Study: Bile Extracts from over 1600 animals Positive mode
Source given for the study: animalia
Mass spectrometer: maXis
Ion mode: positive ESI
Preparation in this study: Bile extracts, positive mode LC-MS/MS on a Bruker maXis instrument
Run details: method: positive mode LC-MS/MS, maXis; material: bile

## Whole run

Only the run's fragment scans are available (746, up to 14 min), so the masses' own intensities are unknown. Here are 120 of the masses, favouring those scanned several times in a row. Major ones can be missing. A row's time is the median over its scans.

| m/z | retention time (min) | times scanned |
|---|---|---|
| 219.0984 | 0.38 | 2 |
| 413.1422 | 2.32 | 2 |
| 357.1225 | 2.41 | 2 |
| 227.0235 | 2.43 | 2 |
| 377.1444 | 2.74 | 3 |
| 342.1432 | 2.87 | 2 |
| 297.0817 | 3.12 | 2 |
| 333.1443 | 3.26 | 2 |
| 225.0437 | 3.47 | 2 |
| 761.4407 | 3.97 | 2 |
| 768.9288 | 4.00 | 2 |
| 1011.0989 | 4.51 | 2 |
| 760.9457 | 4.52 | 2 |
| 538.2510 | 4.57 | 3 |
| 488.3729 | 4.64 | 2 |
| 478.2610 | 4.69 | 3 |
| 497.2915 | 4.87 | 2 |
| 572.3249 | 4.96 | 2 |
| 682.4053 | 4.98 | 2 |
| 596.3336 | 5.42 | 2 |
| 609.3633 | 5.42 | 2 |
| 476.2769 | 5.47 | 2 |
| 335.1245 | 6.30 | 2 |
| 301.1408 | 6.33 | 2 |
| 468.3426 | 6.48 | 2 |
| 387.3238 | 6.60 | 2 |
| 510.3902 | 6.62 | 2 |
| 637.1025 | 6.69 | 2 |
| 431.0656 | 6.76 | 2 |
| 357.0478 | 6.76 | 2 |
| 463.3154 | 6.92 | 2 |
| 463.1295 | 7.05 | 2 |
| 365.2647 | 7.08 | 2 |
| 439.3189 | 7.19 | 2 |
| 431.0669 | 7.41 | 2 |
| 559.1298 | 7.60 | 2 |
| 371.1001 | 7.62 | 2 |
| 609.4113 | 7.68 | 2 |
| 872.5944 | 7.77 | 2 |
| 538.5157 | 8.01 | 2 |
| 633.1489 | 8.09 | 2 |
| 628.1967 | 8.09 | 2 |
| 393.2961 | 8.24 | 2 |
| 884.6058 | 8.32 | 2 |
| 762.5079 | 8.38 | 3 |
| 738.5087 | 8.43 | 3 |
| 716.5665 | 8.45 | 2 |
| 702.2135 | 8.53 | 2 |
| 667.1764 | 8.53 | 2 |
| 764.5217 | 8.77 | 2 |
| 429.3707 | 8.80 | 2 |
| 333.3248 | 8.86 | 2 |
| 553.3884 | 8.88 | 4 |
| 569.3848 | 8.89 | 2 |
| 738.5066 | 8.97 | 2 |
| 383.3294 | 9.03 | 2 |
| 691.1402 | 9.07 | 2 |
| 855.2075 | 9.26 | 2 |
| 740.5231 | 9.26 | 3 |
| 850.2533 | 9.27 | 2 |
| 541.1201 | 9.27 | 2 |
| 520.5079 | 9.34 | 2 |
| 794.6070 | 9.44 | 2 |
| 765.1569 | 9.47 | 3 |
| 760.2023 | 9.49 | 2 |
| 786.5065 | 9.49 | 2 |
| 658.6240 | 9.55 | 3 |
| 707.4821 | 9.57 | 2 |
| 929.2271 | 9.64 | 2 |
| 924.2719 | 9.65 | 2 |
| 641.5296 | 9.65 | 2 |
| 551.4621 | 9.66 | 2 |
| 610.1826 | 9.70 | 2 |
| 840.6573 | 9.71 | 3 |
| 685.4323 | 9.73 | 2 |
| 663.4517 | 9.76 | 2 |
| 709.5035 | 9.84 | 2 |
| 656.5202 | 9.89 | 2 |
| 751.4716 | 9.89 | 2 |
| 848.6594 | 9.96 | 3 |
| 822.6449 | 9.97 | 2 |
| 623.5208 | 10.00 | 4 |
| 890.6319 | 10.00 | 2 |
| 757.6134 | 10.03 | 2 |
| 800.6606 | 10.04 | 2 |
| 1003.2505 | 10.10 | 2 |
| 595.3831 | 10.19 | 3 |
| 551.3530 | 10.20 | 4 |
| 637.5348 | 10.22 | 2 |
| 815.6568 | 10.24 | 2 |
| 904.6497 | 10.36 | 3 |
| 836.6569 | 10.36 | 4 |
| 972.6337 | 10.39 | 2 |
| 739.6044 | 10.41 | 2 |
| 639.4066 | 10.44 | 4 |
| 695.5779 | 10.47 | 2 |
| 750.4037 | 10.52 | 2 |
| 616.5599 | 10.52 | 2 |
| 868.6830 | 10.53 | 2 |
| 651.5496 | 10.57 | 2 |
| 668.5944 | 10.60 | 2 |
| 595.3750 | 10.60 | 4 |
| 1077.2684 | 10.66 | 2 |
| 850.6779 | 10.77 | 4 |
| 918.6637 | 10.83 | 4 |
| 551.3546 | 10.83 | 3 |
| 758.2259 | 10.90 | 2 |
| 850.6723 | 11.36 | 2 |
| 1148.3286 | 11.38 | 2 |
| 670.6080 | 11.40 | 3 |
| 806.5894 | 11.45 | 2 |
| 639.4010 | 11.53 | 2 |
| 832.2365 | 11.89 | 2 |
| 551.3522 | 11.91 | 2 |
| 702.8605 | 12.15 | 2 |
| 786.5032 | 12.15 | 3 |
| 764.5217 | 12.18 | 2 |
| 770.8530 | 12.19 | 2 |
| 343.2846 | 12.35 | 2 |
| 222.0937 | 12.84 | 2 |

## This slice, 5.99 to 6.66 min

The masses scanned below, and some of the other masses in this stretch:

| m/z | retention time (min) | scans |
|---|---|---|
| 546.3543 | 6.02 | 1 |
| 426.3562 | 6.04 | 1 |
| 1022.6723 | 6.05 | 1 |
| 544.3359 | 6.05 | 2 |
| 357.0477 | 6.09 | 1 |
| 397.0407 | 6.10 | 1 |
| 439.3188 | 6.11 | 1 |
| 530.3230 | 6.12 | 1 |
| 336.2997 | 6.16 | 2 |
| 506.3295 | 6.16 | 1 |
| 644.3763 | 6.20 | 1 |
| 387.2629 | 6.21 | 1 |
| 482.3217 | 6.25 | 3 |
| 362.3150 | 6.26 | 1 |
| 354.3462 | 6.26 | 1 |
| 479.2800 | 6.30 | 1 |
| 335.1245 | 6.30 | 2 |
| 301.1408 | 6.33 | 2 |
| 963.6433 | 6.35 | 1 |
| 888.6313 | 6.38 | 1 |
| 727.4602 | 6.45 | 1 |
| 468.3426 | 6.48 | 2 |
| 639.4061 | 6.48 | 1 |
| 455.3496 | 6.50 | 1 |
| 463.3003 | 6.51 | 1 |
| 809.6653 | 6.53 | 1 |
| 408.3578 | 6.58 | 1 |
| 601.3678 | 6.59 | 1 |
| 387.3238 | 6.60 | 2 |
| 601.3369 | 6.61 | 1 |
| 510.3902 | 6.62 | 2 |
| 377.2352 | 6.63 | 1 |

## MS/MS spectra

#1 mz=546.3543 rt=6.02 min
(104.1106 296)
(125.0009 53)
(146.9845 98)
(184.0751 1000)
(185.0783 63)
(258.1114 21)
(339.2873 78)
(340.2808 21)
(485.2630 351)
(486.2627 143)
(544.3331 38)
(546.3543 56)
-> Ion C28H53NO7P+, likely [M+H]+ of C28H52NO7P; structure open. This scan alone may not settle the call. Estimated probability 0.80.
Peaks:
  125.0009 C2H6O4P+
  146.9845 C4H4O4P+
  184.0751 C12H10NO+
  546.3543 precursor

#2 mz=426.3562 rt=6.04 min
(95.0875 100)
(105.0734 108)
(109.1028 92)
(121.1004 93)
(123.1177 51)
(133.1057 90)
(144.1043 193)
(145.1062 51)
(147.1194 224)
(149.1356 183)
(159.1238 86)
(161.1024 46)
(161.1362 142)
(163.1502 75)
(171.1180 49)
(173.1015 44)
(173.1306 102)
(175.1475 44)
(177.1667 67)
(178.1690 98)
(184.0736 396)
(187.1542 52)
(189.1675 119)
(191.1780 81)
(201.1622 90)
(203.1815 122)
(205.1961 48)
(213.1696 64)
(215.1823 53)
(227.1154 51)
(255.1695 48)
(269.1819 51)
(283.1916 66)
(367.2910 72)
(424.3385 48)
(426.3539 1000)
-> Small ions: 171.1180 C13H15+, 159.1238 C6H15N4O+, 123.1177 C9H15+. No formula scored well. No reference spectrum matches.

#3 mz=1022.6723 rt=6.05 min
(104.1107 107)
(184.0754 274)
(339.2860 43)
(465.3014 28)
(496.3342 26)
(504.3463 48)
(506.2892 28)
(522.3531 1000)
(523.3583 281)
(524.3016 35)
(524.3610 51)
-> Tentative composition C52H92N7O13+. The call may need more than this one scan. Much of the strong signal is not assigned to this ion.

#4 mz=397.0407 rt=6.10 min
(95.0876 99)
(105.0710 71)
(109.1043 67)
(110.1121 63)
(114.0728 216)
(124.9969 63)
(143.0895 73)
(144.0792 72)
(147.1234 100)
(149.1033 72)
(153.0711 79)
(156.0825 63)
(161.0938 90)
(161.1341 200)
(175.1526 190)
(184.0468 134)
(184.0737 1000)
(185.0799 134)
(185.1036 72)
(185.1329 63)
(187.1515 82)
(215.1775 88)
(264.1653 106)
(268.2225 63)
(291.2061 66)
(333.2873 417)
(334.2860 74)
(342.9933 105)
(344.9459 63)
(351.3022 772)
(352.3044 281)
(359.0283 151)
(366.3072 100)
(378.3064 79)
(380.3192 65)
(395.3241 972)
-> Small ions: 153.0711 C12H9+, 147.1234 C5H15N4O+, 105.0710 C8H9+. No formula scored well. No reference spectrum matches.

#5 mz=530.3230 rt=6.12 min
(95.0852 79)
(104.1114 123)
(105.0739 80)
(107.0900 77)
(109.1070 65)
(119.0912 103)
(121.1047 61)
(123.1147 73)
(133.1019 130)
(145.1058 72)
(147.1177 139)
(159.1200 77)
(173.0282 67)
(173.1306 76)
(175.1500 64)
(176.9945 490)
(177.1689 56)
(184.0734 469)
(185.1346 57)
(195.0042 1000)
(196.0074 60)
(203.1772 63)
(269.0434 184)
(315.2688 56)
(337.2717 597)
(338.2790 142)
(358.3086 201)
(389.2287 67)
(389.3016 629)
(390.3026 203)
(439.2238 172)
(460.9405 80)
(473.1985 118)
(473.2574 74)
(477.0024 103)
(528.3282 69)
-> Ion formula C27H49NO7P+; adduct and structure open. This scan alone may not settle the call.

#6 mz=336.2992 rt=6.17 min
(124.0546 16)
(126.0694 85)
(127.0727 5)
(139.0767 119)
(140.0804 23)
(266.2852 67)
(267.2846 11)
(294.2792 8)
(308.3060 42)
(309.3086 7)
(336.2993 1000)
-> Tentative composition C20H38N3O+. This scan alone may not settle the call.

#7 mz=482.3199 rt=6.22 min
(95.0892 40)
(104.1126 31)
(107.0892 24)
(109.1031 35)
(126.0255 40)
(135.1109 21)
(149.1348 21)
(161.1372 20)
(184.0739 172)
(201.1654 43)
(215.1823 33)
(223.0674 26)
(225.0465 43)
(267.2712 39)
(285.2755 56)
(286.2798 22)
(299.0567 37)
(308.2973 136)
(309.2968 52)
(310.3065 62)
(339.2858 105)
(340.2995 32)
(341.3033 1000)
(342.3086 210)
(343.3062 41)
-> Mass differences fit C2H8NO4P to 341.3033. No formula scored well. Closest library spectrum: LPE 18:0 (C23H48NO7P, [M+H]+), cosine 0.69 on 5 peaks; too weak to name it.

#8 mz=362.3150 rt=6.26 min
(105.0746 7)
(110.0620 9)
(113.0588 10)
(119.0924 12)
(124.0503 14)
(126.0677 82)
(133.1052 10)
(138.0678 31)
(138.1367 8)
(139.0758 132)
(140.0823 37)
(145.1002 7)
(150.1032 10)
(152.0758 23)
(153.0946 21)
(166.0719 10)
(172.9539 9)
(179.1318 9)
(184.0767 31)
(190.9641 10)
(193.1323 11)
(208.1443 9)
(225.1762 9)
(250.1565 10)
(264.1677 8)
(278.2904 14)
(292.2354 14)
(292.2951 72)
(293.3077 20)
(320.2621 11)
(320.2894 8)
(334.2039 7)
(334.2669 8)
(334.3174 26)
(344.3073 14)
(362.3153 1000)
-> Mass differences fit H2O to 344.3073. Small ions: 124.0503 C5H6N3O+. No formula scored well. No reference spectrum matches.

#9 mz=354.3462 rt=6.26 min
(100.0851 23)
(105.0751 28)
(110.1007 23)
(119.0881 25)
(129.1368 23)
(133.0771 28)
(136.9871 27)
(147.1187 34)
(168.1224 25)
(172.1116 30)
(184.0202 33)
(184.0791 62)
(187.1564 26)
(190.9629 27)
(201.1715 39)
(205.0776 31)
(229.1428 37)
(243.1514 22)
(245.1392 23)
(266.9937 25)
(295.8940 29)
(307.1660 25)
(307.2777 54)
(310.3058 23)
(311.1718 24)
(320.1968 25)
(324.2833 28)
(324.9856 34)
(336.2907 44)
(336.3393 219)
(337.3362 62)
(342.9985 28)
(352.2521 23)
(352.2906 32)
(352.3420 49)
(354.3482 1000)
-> Tentative composition C21H44N3O+. This scan alone may not settle the call.

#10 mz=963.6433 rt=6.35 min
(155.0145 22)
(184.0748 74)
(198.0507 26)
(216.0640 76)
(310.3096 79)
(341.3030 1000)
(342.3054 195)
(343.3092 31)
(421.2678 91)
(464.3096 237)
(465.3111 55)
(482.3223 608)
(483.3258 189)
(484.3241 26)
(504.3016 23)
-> Ion formula C46H97N2O14P2+; adduct and structure open.

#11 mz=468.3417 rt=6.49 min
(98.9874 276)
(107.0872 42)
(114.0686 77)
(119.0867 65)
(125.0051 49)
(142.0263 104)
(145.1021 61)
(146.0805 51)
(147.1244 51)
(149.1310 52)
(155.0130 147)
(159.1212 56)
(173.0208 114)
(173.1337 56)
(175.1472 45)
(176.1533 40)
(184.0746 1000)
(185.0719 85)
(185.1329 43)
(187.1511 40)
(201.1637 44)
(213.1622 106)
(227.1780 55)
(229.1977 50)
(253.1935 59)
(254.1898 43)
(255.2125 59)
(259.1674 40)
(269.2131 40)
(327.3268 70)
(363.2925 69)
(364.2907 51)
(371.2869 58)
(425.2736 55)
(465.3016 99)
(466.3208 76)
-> Tentative composition C23H51NO6P+. This scan alone may not settle the call. Estimated probability 0.76.
Peaks:
  119.0867 C9H11+
  142.0263 C2H9NO4P+
  145.1021 C11H13+
  146.0805 C6H12NO3+
  173.0208 C3H10O6P+
  173.1337 C13H17+
  184.0746 C5H15NO4P+
  185.1329 C14H17+
  201.1637 C15H21+
  253.1935 C12H30O3P+
  255.2125 C19H27+
  327.3268 C21H43O2+

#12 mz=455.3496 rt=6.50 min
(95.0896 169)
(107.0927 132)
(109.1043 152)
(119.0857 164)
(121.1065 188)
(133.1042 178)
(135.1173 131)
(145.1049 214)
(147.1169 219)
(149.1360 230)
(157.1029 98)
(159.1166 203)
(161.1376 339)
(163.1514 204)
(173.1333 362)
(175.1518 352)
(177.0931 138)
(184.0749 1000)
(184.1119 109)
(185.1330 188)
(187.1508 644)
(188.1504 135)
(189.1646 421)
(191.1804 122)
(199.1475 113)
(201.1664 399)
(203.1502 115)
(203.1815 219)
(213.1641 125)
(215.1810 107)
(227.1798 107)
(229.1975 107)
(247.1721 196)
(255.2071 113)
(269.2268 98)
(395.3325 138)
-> Small ions: 173.1333 C13H17+, 159.1166 C12H15+, 147.1169 C11H15+, 135.1173 C10H15+, 119.0857 C9H11+. No formula scored well. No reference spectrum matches.

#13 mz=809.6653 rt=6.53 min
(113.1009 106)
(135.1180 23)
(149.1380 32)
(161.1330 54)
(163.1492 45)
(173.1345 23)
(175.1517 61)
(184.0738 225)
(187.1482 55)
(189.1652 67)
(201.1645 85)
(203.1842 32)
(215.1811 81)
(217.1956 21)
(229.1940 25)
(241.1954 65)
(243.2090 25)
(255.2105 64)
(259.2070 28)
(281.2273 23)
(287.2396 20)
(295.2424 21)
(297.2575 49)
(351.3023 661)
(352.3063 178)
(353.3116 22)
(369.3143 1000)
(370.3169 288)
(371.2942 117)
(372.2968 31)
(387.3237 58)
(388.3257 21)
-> Tentative composition C52H89O6+. Estimated probability 0.89.
Peaks:
  161.1330 C12H17+
  163.1492 C12H19+
  187.1482 C14H19+
  189.1652 C14H21+
  201.1645 C15H21+
  215.1811 C16H23+
  241.1954 C18H25+
  255.2105 C19H27+
  297.2575 C22H33+
  369.3143 C26H41O+
  371.2942 C25H39O2+
  387.3237 C26H43O2+
Chance of each structure for C26H44O3 [2M+H]+:
  CC(=O)C(C)CC(C)C1CCC2C3C(O)CC4CC(O)CCC4(C)C3CCC12C 18%
  COC1CCC2(C)C(C1)CC(O)C1C2CCC2(C)C(C(C)CCC(C)=O)CCC12 4%
  CCC(=O)CCC(C)C1CCC2C3CC(O)C4CC(O)CCC4(C)C3CCC12C (in silico) 4%
  other 74%

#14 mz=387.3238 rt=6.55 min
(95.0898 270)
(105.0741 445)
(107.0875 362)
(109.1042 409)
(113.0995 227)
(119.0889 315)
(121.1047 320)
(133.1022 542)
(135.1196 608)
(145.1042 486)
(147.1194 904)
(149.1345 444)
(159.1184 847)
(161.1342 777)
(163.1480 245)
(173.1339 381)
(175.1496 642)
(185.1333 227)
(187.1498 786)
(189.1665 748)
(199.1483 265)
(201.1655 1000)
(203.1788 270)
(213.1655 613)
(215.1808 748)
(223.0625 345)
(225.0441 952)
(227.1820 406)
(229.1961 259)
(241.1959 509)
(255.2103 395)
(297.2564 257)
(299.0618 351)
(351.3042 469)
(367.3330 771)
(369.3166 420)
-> Tentative composition C26H43O2+. This scan alone may not settle the call.

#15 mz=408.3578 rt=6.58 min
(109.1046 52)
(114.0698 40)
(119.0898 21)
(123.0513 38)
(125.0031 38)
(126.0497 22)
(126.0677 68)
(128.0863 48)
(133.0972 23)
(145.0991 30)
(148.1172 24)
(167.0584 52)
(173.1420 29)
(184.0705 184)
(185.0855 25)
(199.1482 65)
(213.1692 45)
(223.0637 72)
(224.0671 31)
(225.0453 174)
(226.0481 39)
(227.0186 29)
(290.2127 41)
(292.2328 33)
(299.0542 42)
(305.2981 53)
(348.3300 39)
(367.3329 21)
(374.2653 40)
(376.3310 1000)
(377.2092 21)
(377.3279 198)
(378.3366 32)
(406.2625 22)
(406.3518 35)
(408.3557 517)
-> Ranked ion formulas (unconfirmed): C24H46N3O2+, score 0.13. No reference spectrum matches.

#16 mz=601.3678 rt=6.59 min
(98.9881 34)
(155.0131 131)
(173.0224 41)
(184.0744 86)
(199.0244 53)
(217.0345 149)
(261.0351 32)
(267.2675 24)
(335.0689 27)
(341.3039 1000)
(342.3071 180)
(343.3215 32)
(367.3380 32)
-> Tentative composition C33H54NaO8+. This scan alone may not settle the call. Estimated probability 0.77.
Peaks:
  199.0244 C8H7O6+
  217.0345 C8H9O7+
  341.3039 C21H41O3+

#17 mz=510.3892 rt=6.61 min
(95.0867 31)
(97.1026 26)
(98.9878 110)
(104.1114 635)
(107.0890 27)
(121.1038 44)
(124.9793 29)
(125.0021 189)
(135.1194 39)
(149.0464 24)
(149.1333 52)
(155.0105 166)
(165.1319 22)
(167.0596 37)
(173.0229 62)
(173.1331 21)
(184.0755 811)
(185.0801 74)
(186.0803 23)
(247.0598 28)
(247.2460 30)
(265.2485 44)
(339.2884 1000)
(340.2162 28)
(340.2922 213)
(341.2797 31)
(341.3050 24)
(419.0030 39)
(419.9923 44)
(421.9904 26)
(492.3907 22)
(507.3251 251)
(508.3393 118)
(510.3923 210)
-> Ion formula C26H57NO6P+; adduct and structure open. This scan alone may not settle the call.

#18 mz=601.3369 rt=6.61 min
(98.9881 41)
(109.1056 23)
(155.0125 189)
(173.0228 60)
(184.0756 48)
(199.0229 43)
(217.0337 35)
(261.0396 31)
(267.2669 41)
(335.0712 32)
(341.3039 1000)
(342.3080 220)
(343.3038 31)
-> Probably LPI 18:0, C27H53O12P, as [M+H]+. Estimated probability 0.77.
Peaks:
  199.0229 C8H7O6+
  267.2669 C18H35O+
  341.3039 C21H41O3+

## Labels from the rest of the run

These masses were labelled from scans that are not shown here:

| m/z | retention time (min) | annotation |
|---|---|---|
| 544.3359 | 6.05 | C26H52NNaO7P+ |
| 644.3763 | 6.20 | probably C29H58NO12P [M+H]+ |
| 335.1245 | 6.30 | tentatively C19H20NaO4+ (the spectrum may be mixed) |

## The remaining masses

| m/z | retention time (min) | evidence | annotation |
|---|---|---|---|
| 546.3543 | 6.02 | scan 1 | probably C28H52NO7P [M+H]+ |
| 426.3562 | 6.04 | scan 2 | unlabelled |
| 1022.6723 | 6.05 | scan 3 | tentatively C52H92N7O13+ (the spectrum may be mixed) |
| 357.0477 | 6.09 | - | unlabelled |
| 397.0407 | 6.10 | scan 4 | unlabelled |
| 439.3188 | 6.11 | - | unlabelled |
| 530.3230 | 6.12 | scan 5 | probably C27H49NO7P+ |
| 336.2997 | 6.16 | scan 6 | tentatively C20H38N3O+ |
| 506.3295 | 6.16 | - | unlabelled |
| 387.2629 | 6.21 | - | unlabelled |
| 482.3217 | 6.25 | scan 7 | unlabelled |
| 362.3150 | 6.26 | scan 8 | unlabelled |
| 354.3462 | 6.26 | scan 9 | tentatively C21H44N3O+ |
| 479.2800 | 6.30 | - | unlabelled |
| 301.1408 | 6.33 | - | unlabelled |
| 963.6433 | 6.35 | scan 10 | probably C46H97N2O14P2+ |
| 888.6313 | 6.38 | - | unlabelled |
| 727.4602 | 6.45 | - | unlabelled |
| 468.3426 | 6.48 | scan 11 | tentatively C23H51NO6P+ |
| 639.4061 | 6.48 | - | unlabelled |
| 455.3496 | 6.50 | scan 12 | unlabelled |
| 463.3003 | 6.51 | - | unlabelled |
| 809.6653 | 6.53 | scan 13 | tentatively C52H89O6+ |
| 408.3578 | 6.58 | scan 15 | unlabelled |
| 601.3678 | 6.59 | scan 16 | tentatively C33H54NaO8+ |
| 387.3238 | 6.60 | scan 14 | tentatively C26H43O2+ |
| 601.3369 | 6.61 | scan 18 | likely LPI 18:0, C27H53O12P [M+H]+ |
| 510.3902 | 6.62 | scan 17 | probably C26H57NO6P+ |
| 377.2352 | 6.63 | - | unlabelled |